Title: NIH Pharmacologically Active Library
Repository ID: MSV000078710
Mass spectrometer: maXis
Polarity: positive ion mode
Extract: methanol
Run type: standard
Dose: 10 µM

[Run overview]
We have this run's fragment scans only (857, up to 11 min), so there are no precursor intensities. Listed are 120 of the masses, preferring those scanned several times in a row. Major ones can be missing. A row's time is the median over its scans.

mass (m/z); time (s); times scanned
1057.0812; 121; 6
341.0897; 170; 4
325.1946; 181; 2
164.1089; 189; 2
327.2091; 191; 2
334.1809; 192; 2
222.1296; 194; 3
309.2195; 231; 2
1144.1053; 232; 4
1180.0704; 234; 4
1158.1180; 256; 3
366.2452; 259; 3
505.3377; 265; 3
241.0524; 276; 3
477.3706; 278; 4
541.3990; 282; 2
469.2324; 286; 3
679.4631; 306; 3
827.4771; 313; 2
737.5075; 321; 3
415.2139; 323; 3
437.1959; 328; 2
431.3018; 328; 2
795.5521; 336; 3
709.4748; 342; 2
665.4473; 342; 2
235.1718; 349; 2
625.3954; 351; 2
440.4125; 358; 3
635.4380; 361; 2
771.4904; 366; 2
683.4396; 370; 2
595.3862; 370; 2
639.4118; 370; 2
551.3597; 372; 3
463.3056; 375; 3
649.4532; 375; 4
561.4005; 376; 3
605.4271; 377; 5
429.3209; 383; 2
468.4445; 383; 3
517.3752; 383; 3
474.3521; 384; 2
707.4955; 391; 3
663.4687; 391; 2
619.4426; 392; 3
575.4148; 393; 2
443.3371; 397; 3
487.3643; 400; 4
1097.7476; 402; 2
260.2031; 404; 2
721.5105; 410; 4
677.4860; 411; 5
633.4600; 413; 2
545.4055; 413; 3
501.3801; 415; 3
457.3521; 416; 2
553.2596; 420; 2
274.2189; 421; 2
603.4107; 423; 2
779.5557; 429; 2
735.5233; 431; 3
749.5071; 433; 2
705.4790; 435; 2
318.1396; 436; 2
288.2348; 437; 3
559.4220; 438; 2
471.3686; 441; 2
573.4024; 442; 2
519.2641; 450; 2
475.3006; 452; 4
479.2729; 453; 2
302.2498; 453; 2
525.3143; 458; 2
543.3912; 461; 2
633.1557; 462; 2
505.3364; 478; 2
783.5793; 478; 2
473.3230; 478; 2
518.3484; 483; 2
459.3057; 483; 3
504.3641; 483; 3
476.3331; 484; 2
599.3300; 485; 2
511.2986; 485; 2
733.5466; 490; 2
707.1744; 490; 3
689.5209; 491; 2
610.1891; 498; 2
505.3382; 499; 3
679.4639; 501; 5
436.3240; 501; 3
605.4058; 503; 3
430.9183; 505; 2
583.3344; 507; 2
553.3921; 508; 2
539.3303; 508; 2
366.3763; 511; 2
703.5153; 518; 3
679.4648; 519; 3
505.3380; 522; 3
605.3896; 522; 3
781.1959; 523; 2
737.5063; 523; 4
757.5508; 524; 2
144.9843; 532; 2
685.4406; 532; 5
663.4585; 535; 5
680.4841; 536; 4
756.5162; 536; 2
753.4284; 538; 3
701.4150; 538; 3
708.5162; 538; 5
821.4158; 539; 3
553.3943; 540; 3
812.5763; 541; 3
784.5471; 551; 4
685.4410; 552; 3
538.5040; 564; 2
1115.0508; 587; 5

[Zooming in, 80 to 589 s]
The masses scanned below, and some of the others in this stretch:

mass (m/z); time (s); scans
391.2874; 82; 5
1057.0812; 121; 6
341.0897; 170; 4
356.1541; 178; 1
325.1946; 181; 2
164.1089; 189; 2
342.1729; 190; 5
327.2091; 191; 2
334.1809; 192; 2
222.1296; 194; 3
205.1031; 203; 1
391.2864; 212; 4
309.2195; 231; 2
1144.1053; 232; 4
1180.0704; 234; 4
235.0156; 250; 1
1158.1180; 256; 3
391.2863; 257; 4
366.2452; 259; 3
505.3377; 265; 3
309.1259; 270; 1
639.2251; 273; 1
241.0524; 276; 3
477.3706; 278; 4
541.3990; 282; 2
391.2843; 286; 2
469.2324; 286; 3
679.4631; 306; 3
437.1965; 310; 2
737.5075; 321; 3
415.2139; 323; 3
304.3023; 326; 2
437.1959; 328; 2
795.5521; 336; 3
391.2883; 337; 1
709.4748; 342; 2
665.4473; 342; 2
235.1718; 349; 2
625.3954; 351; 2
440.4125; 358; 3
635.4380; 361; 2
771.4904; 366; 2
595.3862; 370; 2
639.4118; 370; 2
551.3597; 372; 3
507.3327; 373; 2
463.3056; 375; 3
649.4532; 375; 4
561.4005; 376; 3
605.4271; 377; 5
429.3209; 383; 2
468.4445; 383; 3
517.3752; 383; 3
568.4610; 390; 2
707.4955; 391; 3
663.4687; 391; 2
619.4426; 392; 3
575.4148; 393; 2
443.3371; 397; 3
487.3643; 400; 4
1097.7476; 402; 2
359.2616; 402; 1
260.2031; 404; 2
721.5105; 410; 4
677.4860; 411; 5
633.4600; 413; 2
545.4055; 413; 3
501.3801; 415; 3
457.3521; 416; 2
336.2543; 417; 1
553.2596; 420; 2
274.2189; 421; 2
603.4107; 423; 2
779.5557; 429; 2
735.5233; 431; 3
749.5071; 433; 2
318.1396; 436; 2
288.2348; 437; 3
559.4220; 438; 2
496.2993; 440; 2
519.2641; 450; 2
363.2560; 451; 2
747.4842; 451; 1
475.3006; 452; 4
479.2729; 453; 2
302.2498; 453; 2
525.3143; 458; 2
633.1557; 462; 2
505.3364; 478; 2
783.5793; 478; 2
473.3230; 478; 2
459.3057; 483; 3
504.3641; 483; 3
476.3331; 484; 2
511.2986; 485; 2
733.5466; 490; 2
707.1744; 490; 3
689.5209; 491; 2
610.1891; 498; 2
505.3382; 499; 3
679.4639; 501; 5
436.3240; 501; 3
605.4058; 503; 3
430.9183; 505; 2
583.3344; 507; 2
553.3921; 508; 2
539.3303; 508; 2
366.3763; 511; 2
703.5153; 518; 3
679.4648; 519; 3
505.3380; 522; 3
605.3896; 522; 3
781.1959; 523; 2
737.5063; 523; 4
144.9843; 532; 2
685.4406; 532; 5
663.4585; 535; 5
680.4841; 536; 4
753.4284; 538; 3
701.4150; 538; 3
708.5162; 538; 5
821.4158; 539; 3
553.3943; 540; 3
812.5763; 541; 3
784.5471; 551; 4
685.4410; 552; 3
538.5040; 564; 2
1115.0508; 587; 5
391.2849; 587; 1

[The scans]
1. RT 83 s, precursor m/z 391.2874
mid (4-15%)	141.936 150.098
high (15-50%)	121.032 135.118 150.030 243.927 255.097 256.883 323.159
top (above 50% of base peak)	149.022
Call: Tentatively Diisooctyl phthalate, CC(C)CCCCCOC(=O)c1ccccc1C(=O)OCCCCCC(C)C or a related isomer (C24H38O4, [M+H]+). Estimated probability 0.60.
Peaks: 135.118: C10H15+; 149.022: C8H5O3+

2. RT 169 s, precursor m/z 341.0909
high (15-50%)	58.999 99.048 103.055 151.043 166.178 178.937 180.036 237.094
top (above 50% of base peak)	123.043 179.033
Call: Likely formula C15H16O9 ([M+H]+, ion C15H17O9+). A better scan would help confirm this. Estimated probability 0.84.
Ranked candidates for C15H16O9 [M+H]+: Daphnin, O=c1ccc2ccc(OC3OC(CO)C(O)C(O)C3O)c(O)c2o1, p=0.23; Cichoriin, O=c1ccc2cc(O)c(OC3OC(CO)C(O)C(O)C3O)cc2o1, p=0.12; Esculin, O=c1ccc2cc(OC3OC(CO)C(O)C(O)C3O)c(O)cc2o1, p=0.08; O=c1ccc2c(O)cc(OC3OC(CO)C(O)C(O)C3O)cc2o1, p=0.08; O=c1oc2cc(OC3OC(CO)C(O)C(O)C3O)ccc2cc1O, p=0.06; not listed, p=0.43
Peaks: 103.055: C8H7+; 123.043: C7H7O2+; 179.033: C9H7O4+ (C6H10O5 lost)

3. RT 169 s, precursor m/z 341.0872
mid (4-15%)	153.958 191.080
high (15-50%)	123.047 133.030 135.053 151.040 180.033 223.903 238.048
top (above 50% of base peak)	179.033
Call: [M+H]+ of C15H16O9; probably Esculin, O=c1ccc2cc(OC3OC(CO)C(O)C(O)C3O)c(O)cc2o1 or a near isomer. Some main peaks are unassigned, so the spectrum may be mixed.

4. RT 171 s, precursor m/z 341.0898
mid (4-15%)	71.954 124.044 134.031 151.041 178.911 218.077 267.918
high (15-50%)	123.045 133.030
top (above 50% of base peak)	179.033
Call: Likely formula C15H16O9 ([M+H]+, ion C15H17O9+). Estimated probability 0.90. Class: Coumarins and derivatives.
Ranked candidates for C15H16O9 [M+H]+: Daphnin, O=c1ccc2ccc(OC3OC(CO)C(O)C(O)C3O)c(O)c2o1, p=0.26; Cichoriin, O=c1ccc2cc(O)c(OC3OC(CO)C(O)C(O)C3O)cc2o1, p=0.13; Esculin, O=c1ccc2cc(OC3OC(CO)C(O)C(O)C3O)c(O)cc2o1, p=0.09; O=c1ccc2c(O)cc(OC3OC(CO)C(O)C(O)C3O)cc2o1, p=0.08; O=c1oc2cc(OC3OC(CO)C(O)C(O)C3O)ccc2cc1O, p=0.07; not listed, p=0.37
Peaks: 123.045: C7H7O2+; 179.033: C9H7O4+ (C6H10O5 lost)

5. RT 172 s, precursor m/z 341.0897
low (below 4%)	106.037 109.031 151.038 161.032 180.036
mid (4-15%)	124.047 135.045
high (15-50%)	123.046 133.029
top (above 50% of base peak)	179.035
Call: [M+H]+ of C15H16O9; probably Esculin, O=c1ccc2cc(OC3OC(CO)C(O)C(O)C3O)c(O)cc2o1 or a near isomer. Estimated probability 0.76. Class: Coumarins and derivatives.
Peaks: 133.029: C8H5O2+; 135.045: C8H7O2+; 179.035: C9H7O4+ (C6H10O5 lost)

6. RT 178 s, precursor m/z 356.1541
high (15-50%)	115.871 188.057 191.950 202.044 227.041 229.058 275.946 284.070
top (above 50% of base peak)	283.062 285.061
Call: Tentatively amodiaquine, CCN(CC)Cc1cc(Nc2ccnc3cc(Cl)ccc23)ccc1O (C20H22ClN3O, [M+H]+). Some main peaks are unassigned, so the spectrum may be mixed.

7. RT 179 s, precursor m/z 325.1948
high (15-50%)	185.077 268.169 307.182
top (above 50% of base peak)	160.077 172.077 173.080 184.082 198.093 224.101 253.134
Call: Best ion formula, uncertain: C20H25N2O2+. A better scan would help confirm this. Some main peaks are unassigned, so the spectrum may be mixed.

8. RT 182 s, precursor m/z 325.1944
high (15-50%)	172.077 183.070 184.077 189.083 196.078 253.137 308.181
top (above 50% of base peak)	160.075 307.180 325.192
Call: Best ion formula, uncertain: C20H25N2O2+.

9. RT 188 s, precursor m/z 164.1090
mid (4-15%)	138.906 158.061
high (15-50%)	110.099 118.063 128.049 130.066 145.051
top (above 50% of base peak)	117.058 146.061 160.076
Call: Best ion formula, uncertain: C10H14NO+. A better scan would help confirm this. Some main peaks are unassigned, so the spectrum may be mixed.

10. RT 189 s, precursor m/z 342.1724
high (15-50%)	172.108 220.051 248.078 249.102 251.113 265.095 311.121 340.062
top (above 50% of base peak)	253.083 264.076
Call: Best ion formula, uncertain: C20H24NO4+. Some main peaks are unassigned, so the spectrum may be mixed.

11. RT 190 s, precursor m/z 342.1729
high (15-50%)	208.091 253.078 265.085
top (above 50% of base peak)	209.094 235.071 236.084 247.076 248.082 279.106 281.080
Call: Best ion formula, uncertain: C20H24NO4+. Some main peaks are unassigned, so the spectrum may be mixed.

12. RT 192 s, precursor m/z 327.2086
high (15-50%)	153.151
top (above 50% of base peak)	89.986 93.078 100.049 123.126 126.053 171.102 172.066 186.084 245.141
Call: The ion is C20H27N2O2+. A better scan would help confirm this. Some main peaks are unassigned, so the spectrum may be mixed.

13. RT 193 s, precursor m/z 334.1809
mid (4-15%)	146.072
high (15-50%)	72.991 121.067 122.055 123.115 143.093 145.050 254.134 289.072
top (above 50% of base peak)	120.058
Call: Best ion formula, uncertain: C20H25NNaO2+. This ion alone may not settle the call. Estimated probability 0.63.

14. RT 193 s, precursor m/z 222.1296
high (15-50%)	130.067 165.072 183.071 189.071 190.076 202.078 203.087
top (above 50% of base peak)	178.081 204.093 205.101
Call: The ion is C16H16N+. A better scan would help confirm this. Some main peaks are unassigned, so the spectrum may be mixed.

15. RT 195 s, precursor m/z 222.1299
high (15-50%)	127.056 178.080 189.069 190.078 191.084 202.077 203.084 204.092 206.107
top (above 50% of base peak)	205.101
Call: Best ion formula, uncertain: C16H16N+. A better scan would help confirm this. Some main peaks are unassigned, so the spectrum may be mixed.

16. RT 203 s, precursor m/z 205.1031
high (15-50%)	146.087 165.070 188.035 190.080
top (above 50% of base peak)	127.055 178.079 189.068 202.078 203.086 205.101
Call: Best ion formula, uncertain: C16H13+. A better scan would help confirm this. Some main peaks are unassigned, so the spectrum may be mixed.

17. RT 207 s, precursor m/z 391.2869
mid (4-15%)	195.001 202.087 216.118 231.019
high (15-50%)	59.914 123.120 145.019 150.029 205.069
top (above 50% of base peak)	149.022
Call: Tentatively Diisooctyl phthalate, CC(C)CCCCCOC(=O)c1ccccc1C(=O)OCCCCCC(C)C or a related isomer (C24H38O4, [M+H]+). Estimated probability 0.60. Class: Benzene and substituted derivatives.
Peaks: 149.022: C8H5O3+

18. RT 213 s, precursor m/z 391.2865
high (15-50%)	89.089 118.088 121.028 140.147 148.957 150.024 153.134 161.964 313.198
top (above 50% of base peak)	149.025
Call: Tentatively Diisooctyl phthalate, CC(C)CCCCCOC(=O)c1ccccc1C(=O)OCCCCCC(C)C or a related isomer (C24H38O4, [M+H]+). Some main peaks are unassigned, so the spectrum may be mixed.

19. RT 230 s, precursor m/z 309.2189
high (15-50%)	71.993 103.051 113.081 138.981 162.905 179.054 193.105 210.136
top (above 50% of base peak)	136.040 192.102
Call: Tentatively Oxybuprocaine, CCCCOc1cc(C(=O)OCCN(CC)CC)ccc1N (C17H28N2O3, [M+H]+). Some main peaks are unassigned, so the spectrum may be mixed.

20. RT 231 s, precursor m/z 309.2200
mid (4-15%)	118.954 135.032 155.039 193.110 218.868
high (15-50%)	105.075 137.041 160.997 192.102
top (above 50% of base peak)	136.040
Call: Tentatively Oxybuprocaine, CCCCOc1cc(C(=O)OCCN(CC)CC)ccc1N (C17H28N2O3, [M+H]+). Some main peaks are unassigned, so the spectrum may be mixed.

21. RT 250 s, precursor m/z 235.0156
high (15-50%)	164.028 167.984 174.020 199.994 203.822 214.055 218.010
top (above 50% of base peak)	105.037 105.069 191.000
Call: The ion is C8H6F3N2OS+. A better scan would help confirm this. Some main peaks are unassigned, so the spectrum may be mixed.

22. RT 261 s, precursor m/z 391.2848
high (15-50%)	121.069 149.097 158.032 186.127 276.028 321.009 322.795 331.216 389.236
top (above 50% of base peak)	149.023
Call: Tentatively Dioctyl Phthalate, CCCCCCCCOC(=O)c1ccccc1C(=O)OCCCCCCCC or a related isomer (C24H38O4, [M+H]+). Some main peaks are unassigned, so the spectrum may be mixed.

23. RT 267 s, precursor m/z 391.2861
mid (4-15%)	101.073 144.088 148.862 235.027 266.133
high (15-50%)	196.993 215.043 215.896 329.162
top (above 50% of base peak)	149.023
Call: The ion is C24H39O4+. A better scan would help confirm this. Some main peaks are unassigned, so the spectrum may be mixed.

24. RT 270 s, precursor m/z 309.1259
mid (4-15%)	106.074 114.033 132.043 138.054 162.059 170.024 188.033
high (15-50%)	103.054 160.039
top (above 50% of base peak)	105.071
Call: Likely formula C18H16N2O3 ([M+H]+, ion C18H17N2O3+). Estimated probability 0.79.
Ranked candidates for C18H16N2O3 [M+H]+: CC(NC(=O)C(C#N)=Cc1ccc(O)c(O)c1)c1ccccc1, p=0.44; N#CC(=Cc1ccc(O)c(O)c1)C(=O)NCCc1ccccc1, p=0.18; not listed, p=0.38
Peaks: 103.054: C8H7+; 105.071: C8H9+; 132.043: C8H6NO+ (C10H11NO2 lost); 138.054: C7H8NO2+ (C11H9NO lost); 160.039: C9H6NO2+ (C9H11NO lost); 188.033: C10H6NO3+ (C8H11N lost)

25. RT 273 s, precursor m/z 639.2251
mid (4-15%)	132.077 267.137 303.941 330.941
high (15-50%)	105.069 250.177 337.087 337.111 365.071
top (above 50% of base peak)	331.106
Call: Elutes with scan 24, and together they fit one molecule, C18H16N2O3, as [M+H]+ there and [2M+Na]+ here. The ion is then C36H32N4NaO6+.
Peaks: 105.069: C8H9+

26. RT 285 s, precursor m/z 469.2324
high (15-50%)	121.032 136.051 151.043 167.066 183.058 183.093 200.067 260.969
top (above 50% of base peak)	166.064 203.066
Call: Tentatively lomerizine, COc1ccc(CN2CCN(C(c3ccc(F)cc3)c3ccc(F)cc3)CC2)c(OC)c1OC (C27H30F2N2O3, [M+H]+). Estimated probability 0.58. Class: Benzene and substituted derivatives.
Ranked candidates for C27H30F2N2O3 [M+H]+: lomerizine, COc1ccc(CN2CCN(C(c3ccc(F)cc3)c3ccc(F)cc3)CC2)c(OC)c1OC, p=0.58; COc1ccc(CN2CCN(C(c3ccc(F)cc3)c3ccccc3F)CC2)c(OC)c1OC, p=0.03; not listed, p=0.39
Peaks: 166.064: C12H8N+; 203.066: C13H9F2+

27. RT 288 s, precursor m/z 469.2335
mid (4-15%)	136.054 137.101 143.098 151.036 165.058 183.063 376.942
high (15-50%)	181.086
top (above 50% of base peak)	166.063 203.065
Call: [M+H]+ of C27H30F2N2O3, probably lomerizine, COc1ccc(CN2CCN(C(c3ccc(F)cc3)c3ccc(F)cc3)CC2)c(OC)c1OC. Estimated probability 0.78.
Ranked candidates for C27H30F2N2O3 [M+H]+: lomerizine, COc1ccc(CN2CCN(C(c3ccc(F)cc3)c3ccc(F)cc3)CC2)c(OC)c1OC, p=0.78; not listed, p=0.22
Peaks: 136.054: C8H7FN+; 143.098: C7H12FN2+; 151.036: C9H5F2+; 181.086: C10H13O3+ (piece *Cc1ccc(OC)c(OC)c1OC); 183.063: C10H9F2O+; 203.065: C13H9F2+ (piece *C(c1ccc(F)cc1)c1ccc(F)cc1)

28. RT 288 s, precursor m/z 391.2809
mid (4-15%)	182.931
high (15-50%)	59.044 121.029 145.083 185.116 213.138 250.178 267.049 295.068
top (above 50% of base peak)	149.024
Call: Best ion formula, uncertain: C24H39O4+. A better scan would help confirm this. Some main peaks are unassigned, so the spectrum may be mixed.

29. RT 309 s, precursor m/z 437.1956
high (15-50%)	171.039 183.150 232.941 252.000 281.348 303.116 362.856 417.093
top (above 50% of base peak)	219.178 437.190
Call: Best ion formula, uncertain: C24H30NaO6+. This ion alone may not settle the call. Some main peaks are unassigned, so the spectrum may be mixed.

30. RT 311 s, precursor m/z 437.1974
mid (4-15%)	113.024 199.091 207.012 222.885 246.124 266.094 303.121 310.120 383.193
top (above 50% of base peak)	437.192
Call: Best ion formula, uncertain: C24H30NaO6+. This ion alone may not settle the call.

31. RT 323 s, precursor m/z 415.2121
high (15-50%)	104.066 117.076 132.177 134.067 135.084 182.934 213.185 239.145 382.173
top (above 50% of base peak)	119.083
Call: Best ion formula, uncertain: C22H32NaO6+. A better scan would help confirm this. Some main peaks are unassigned, so the spectrum may be mixed.

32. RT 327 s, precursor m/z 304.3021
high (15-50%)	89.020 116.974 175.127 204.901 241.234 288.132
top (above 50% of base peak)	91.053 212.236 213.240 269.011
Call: Best ion formula, uncertain: C21H38N+. A better scan would help confirm this. Some main peaks are unassigned, so the spectrum may be mixed.

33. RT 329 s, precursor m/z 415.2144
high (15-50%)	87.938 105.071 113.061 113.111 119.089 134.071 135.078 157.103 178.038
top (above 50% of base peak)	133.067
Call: Best ion formula, uncertain: C22H32NaO6+. A better scan would help confirm this.

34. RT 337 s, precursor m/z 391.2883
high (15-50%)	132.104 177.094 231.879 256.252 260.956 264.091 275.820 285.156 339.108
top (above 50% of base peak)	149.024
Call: Best ion formula, uncertain: C24H39O4+. A better scan would help confirm this. Some main peaks are unassigned, so the spectrum may be mixed.

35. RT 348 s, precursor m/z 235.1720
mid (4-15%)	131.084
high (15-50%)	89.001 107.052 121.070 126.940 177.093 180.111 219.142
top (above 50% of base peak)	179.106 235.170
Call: Best ion formula, uncertain: C15H23O2+. A better scan would help confirm this. Some main peaks are unassigned, so the spectrum may be mixed.

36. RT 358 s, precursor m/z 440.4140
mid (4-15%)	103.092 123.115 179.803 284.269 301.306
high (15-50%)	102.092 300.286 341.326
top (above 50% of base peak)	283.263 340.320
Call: Likely formula C27H53NO3 ([M+H]+, ion C27H54NO3+). Estimated probability 0.90. Class: Fatty Acyls. A better scan would help confirm this.
Ranked candidates for C27H53NO3 [M+H]+: CCCCCCCCCCCCCCCC(=O)OCCN1C(C)(C)CC(O)CC1(C)C (in silico), p=0.19; not listed, p=0.81
Peaks: 102.092: C5H12NO+; 283.263: C18H35O2+ (C9H19NO lost); 300.286: C18H38NO2+ (C9H16O lost); 301.306: C19H41O2+ (C8H13NO lost); 340.320: C21H42NO2+ (C6H12O lost)

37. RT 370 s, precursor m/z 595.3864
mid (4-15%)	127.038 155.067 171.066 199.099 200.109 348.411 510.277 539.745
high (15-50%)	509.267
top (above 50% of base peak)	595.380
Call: Best ion formula, uncertain: C33H55O9+. A better scan would help confirm this.

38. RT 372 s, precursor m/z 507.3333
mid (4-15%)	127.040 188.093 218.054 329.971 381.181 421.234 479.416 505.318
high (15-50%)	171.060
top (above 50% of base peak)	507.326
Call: Best ion formula, uncertain: C29H47O7+. A better scan would help confirm this.

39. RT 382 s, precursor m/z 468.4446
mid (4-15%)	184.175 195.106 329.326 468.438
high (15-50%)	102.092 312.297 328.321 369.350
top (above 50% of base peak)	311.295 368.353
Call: Tentatively CCCCCCCCCCCCCCCCCC(=O)OCCN1C(C)(C)CC(O)CC1(C)C or a related isomer (C29H57NO3, [M+H]+). Estimated probability 0.59. Class: Fatty Acyls.
Peaks: 102.092: C5H12NO+; 311.295: C20H39O2+ (C9H19NO lost); 328.321: C20H42NO2+ (C9H16O lost); 368.353: C23H46NO2+ (C6H12O lost); 369.350: C27H45+; 468.438: C29H58NO3+ precursor

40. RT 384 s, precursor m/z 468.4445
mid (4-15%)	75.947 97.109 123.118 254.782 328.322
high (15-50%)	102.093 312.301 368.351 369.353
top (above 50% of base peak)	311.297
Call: Tentatively CCCCCCCCCCCCCCCCCC(=O)OCCN1C(C)(C)CC(O)CC1(C)C or a related isomer (C29H57NO3, [M+H]+). Estimated probability 0.58. Class: Fatty Acyls.
Peaks: 102.093: C5H12NO+; 123.118: C9H15+; 311.297: C20H39O2+ (C9H19NO lost); 328.322: C20H42NO2+ (C9H16O lost); 368.351: C23H46NO2+ (C6H12O lost); 369.353: C27H45+

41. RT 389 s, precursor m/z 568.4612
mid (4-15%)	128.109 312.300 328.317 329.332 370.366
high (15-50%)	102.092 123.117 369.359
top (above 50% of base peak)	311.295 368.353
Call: Likely formula C33H61NO6 ([M+H]+, ion C33H62NO6+). Estimated probability 0.84.
Ranked candidates for C33H61NO6 [M+H]+: CCCCCCCCCCCCCCCCCC(=O)OCCN1C(C)(C)CC(OC(=O)CCC(=O)O)CC1(C)C (in silico), p=0.22; not listed, p=0.78
Peaks: 102.092: C5H12NO+; 123.117: C9H15+; 311.295: C20H39O2+; 328.317: C20H42NO2+; 368.353: C23H46NO2+; 370.366: C23H48NO2+ (C10H14O4 lost)

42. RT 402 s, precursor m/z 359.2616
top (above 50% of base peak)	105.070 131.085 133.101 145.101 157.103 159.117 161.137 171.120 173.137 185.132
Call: Best ion formula, uncertain: C23H35O3+. Estimated probability 0.75.
Peaks: 105.070: C8H9+; 131.085: C10H11+; 133.101: C10H13+; 145.101: C11H13+; 159.117: C12H15+; 185.132: C14H17+ (C9H18O3 lost)

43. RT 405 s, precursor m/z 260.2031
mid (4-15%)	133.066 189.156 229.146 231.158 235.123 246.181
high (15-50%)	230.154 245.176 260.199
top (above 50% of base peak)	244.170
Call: Best ion formula, uncertain: C17H26NO+. A better scan would help confirm this. Estimated probability 0.72.
Peaks: 230.154: C15H20NO+ (C2H6 lost); 244.170: C16H22NO+ (CH4 lost); 260.199: C17H26NO+ precursor

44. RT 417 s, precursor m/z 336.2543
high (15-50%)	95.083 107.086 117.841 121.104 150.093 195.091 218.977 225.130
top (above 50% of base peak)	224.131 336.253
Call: Best ion formula, uncertain: C20H34NO3+. Some main peaks are unassigned, so the spectrum may be mixed.

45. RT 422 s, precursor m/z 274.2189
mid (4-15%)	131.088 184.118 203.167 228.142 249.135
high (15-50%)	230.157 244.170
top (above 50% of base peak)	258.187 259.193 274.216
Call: Likely formula C18H27NO ([M+H]+, ion C18H28NO+). A better scan would help confirm this. Estimated probability 0.79.
Ranked candidates for C18H27NO [M+H]+: 5,7-ditert-butyl-2-propan-2-yl-1,3-benzoxazole, CC(C)c1nc2cc(C(C)(C)C)cc(C(C)(C)C)c2o1, p=0.22; CC(C)(C)c1cc(C2=NCCC2)cc(C(C)(C)C)c1O (in silico), p=0.10; 4,7-ditert-butyl-5-propan-2-ylfuro[2,3-c]pyridine, CC(C)c1nc(C(C)(C)C)c2occc2c1C(C)(C)C, p=0.03; not listed, p=0.65
Peaks: 244.170: C16H22NO+ (C2H6 lost); 258.187: C17H24NO+ (CH4 lost); 274.216: C18H28NO+ precursor

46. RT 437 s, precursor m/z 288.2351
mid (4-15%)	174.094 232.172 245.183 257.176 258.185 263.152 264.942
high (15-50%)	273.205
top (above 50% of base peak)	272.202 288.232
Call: Best ion formula, uncertain: C19H30NO+. A better scan would help confirm this. Estimated probability 0.62.
Peaks: 258.185: C17H24NO+ (C2H6 lost); 272.202: C18H26NO+ (CH4 lost); 288.232: C19H30NO+ precursor

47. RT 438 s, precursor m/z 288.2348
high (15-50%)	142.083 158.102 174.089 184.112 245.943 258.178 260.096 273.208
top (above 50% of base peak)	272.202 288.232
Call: Best ion formula, uncertain: C19H30NO+. A better scan would help confirm this.

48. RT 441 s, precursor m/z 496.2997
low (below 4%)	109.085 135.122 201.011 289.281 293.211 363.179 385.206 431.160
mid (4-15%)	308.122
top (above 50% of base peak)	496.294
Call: Best ion formula, uncertain: C28H44NNaO3P+. This ion alone may not settle the call.

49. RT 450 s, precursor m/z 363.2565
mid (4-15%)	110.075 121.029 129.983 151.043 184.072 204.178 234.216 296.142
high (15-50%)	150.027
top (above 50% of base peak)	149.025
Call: Tentatively Diheptyl phthalate, CCCCCCCOC(=O)c1ccccc1C(=O)OCCCCCCC or a related isomer (C22H34O4, [M+H]+). A better scan would help confirm this. Estimated probability 0.65.
Peaks: 121.029: C7H5O2+; 149.025: C8H5O3+

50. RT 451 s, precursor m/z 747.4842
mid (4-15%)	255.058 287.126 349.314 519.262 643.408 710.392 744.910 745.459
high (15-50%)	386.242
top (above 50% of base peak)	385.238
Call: Appears at about the same time as scan 49, and together they fit one molecule, C22H34O4, as [M+H]+ there and [2M+Na]+ here. That would make the ion C44H68NaO8+.

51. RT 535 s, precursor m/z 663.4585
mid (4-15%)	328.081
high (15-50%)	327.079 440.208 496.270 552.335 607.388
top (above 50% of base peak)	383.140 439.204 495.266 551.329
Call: [M+H]+ of C42H63O4P, probably Tris(2,4-di-tert-butylphenyl)phosphate, CC(C)(C)c1ccc(OP(=O)(Oc2ccc(C(C)(C)C)cc2C(C)(C)C)Oc2ccc(C(C)(C)C)cc2C(C)(C)C)c(C(C)(C)C)c1. Estimated probability 0.81. Class: Organic phosphoric acids and derivatives.
Ranked candidates for C42H63O4P [M+H]+: Tris(2,4-di-tert-butylphenyl)phosphate, CC(C)(C)c1ccc(OP(=O)(Oc2ccc(C(C)(C)C)cc2C(C)(C)C)Oc2ccc(C(C)(C)C)cc2C(C)(C)C)c(C(C)(C)C)c1, p=0.81; not listed, p=0.19
Peaks: 383.140: C22H24O4P+; 439.204: C26H32O4P+; 495.266: C30H40O4P+ (C12H24 lost); 551.329: C34H48O4P+ (C8H16 lost); 607.388: C38H56O4P+ (C4H8 lost)

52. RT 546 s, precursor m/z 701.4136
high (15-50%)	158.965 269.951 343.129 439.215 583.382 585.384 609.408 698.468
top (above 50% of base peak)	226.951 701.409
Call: Comes out with scan 51, and the two masses fit one molecule, C42H63O4P, as [M+H]+ there and [M+K]+ here. The ion is then C42H63KO4P+.

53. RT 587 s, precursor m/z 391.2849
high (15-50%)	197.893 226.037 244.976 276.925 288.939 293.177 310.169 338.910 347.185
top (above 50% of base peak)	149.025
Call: Best ion formula, uncertain: C24H39O4+. Some main peaks are unassigned, so the spectrum may be mixed.

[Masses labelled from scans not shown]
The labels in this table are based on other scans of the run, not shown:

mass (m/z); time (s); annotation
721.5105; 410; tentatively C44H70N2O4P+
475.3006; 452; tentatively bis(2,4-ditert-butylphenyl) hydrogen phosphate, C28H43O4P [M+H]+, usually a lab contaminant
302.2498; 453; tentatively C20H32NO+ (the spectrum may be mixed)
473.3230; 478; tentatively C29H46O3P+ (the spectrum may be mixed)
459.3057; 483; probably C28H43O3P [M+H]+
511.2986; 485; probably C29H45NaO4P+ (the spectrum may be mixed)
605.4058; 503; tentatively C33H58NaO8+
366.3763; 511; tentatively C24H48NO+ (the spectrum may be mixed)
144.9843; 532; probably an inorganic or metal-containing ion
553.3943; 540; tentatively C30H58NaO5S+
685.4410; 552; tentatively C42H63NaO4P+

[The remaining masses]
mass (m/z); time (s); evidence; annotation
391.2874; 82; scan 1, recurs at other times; tentatively Diisooctyl phthalate or an isomer, C24H38O4 [M+H]+, usually a lab contaminant (perhaps background, or a peak's tail)
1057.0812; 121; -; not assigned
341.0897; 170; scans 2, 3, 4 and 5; likely Esculin or an isomer, C15H16O9 [M+H]+ (the spectrum may be mixed)
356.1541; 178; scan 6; tentatively amodiaquine, C20H22ClN3O [M+H]+ (the spectrum may be mixed)
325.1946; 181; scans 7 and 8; tentatively C20H25N2O2+ (the spectrum may be mixed)
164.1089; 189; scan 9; tentatively C10H14NO+ (the spectrum may be mixed)
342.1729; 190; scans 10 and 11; tentatively C20H24NO4+ (the spectrum may be mixed)
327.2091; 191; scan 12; probably C20H27N2O2+ (the spectrum may be mixed)
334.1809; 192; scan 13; tentatively C20H25NNaO2+
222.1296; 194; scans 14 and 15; probably C16H16N+ (the spectrum may be mixed)
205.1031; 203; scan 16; tentatively C16H13+ (the spectrum may be mixed)
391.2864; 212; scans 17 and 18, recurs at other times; tentatively Diisooctyl phthalate or an isomer, C24H38O4 [M+H]+, usually a lab contaminant (perhaps background, or a peak's tail)
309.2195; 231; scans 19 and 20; tentatively Oxybuprocaine, C17H28N2O3 [M+H]+ (the spectrum may be mixed)
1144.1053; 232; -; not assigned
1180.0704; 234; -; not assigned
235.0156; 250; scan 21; probably C8H6F3N2OS+ (the spectrum may be mixed)
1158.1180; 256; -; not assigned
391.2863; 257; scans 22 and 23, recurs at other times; tentatively Dioctyl Phthalate or an isomer, C24H38O4 [M+H]+ (the spectrum may be mixed), usually a lab contaminant (perhaps background, or a peak's tail)
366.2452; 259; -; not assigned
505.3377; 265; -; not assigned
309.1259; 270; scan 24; probably C18H16N2O3 [M+H]+
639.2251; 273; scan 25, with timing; probably [2M+Na]+ of the molecule that gives 309.1259 (C18H16N2O3)
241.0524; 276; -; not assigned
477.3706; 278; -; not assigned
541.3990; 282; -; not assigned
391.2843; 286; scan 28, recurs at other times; tentatively C24H39O4+ (the spectrum may be mixed) (perhaps background, or a peak's tail)
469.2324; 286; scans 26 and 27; likely lomerizine, C27H30F2N2O3 [M+H]+
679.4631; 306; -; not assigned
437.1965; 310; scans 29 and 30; tentatively C24H30NaO6+ (the spectrum may be mixed)
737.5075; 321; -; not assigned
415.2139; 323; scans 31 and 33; tentatively C22H32NaO6+ (the spectrum may be mixed)
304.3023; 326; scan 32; tentatively C21H38N+ (the spectrum may be mixed)
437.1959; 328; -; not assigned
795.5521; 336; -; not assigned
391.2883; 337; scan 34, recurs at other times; tentatively C24H39O4+ (the spectrum may be mixed) (perhaps background, or a peak's tail)
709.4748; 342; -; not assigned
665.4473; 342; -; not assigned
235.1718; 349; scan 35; tentatively C15H23O2+ (the spectrum may be mixed)
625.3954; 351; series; likely a PEG-type polymer or detergent, in a series 44.026 Da apart in neutral mass
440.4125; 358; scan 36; probably C27H53NO3 [M+H]+
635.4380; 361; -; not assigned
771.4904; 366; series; likely a PEG-type polymer or detergent, in a series 44.026 Da apart in neutral mass
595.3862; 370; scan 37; tentatively C33H55O9+, in a PEG-type series, so probably a contaminant
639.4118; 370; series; likely a PEG-type polymer or detergent, in a series 44.026 Da apart in neutral mass
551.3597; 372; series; likely a PEG-type polymer or detergent, in a series 44.026 Da apart in neutral mass
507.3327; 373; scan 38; tentatively C29H47O7+, in a PEG-type series, so probably a contaminant
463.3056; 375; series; likely a PEG-type polymer or detergent, in a series 44.026 Da apart in neutral mass
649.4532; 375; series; likely a PEG-type polymer or detergent, in a series 44.026 Da apart in neutral mass
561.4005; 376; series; likely a PEG-type polymer or detergent, in a series 44.026 Da apart in neutral mass
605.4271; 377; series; likely a PEG-type polymer or detergent, in a series 44.026 Da apart in neutral mass
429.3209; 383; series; likely a PEG-type polymer or detergent, in a series 44.026 Da apart in neutral mass
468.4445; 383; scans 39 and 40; tentatively CCCCCCCCCCCCCCCCCC(=O)OCCN1C(C)(C)CC(O)CC1(C)C or an isomer, C29H57NO3 [M+H]+, usually a lab contaminant
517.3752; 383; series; likely a PEG-type polymer or detergent, in a series 44.026 Da apart in neutral mass
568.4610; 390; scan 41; probably C33H61NO6 [M+H]+
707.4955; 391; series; likely a PEG-type polymer or detergent, in a series 44.026 Da apart in neutral mass
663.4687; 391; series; likely a PEG-type polymer or detergent, in a series 44.026 Da apart in neutral mass
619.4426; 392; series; likely a PEG-type polymer or detergent, in a series 44.026 Da apart in neutral mass
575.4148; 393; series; likely a PEG-type polymer or detergent, in a series 44.026 Da apart in neutral mass
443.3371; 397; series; likely a PEG-type polymer or detergent, in a series 44.026 Da apart in neutral mass
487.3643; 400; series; likely a PEG-type polymer or detergent, in a series 44.026 Da apart in neutral mass
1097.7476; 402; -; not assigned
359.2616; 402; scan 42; tentatively C23H35O3+
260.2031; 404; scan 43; tentatively C17H26NO+
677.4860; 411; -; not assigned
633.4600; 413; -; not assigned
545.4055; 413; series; likely a PEG-type polymer or detergent, in a series 44.026 Da apart in neutral mass
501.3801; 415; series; likely a PEG-type polymer or detergent, in a series 44.026 Da apart in neutral mass
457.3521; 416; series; likely a PEG-type polymer or detergent, in a series 44.026 Da apart in neutral mass
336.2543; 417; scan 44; tentatively C20H34NO3+ (the spectrum may be mixed)
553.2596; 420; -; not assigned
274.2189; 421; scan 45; probably C18H27NO [M+H]+
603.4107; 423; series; likely a PEG-type polymer or detergent, in a series 44.026 Da apart in neutral mass
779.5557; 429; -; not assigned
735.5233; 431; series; likely a PEG-type polymer or detergent, in a series 44.026 Da apart in neutral mass
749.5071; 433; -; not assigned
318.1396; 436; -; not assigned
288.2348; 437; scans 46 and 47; tentatively C19H30NO+
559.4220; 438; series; likely a PEG-type polymer or detergent, in a series 44.026 Da apart in neutral mass
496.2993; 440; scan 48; tentatively C28H44NNaO3P+
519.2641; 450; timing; probably [M+2Na-H]+ of the molecule that gives 475.3006 (C28H43O4P), usually a lab contaminant
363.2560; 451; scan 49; tentatively Diheptyl phthalate or an isomer, C22H34O4 [M+H]+, usually a lab contaminant
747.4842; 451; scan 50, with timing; probably [2M+Na]+ of the molecule that gives 363.2560 (tentatively Diheptyl phthalate or an isomer), usually a lab contaminant
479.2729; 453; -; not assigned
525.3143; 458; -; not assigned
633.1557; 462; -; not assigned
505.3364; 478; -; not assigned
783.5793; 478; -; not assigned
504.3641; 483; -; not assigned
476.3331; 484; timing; probably [M+NH4]+ of the molecule that gives 459.3057 (C28H43O3P)
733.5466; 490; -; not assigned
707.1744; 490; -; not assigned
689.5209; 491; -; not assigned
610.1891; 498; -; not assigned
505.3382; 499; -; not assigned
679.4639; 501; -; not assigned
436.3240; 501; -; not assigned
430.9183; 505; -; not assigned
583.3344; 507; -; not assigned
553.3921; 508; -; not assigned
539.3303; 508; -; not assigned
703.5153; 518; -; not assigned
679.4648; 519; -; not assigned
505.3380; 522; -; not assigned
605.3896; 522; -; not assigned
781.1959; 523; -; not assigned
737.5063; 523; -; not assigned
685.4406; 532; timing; probably [M+Na]+ of the molecule that gives 663.4585 (likely Tris(2,4-di-tert-butylphenyl)phosphate), usually a lab contaminant
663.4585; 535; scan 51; likely Tris(2,4-di-tert-butylphenyl)phosphate, C42H63O4P [M+H]+, usually a lab contaminant
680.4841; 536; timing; probably [M+NH4]+ of the molecule that gives 663.4585 (likely Tris(2,4-di-tert-butylphenyl)phosphate), usually a lab contaminant
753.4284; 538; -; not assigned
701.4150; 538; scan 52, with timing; probably [M+K]+ of the molecule that gives 663.4585 (likely Tris(2,4-di-tert-butylphenyl)phosphate), usually a lab contaminant
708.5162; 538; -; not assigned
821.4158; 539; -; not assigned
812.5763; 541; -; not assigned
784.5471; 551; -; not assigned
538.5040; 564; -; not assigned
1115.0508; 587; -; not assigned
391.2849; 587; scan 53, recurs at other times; tentatively C24H39O4+ (the spectrum may be mixed) (perhaps background, or a peak's tail)

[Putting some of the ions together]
- At 270 s, 2 masses probably come from one molecule, C18H16N2O3: 309.1259 [M+H]+ and 639.2251 [2M+Na]+.
- At 451 s, 2 masses probably come from one molecule, tentatively Diheptyl phthalate or an isomer (C22H34O4), usually a lab contaminant: 363.2560 [M+H]+ and 747.4842 [2M+Na]+.
- At 452 s, 2 masses probably come from one molecule, tentatively bis(2,4-ditert-butylphenyl) hydrogen phosphate (C28H43O4P), usually a lab contaminant: 475.3006 [M+H]+ and 519.2641 [M+2Na-H]+.
- At 483 s, 2 masses probably come from one molecule, C28H43O3P: 459.3057 [M+H]+ and 476.3331 [M+NH4]+.
- At 535 s, 4 masses probably come from one molecule, likely Tris(2,4-di-tert-butylphenyl)phosphate (C42H63O4P), usually a lab contaminant: 663.4585 [M+H]+, 685.4406 [M+Na]+, 680.4841 [M+NH4]+ and 701.4150 [M+K]+.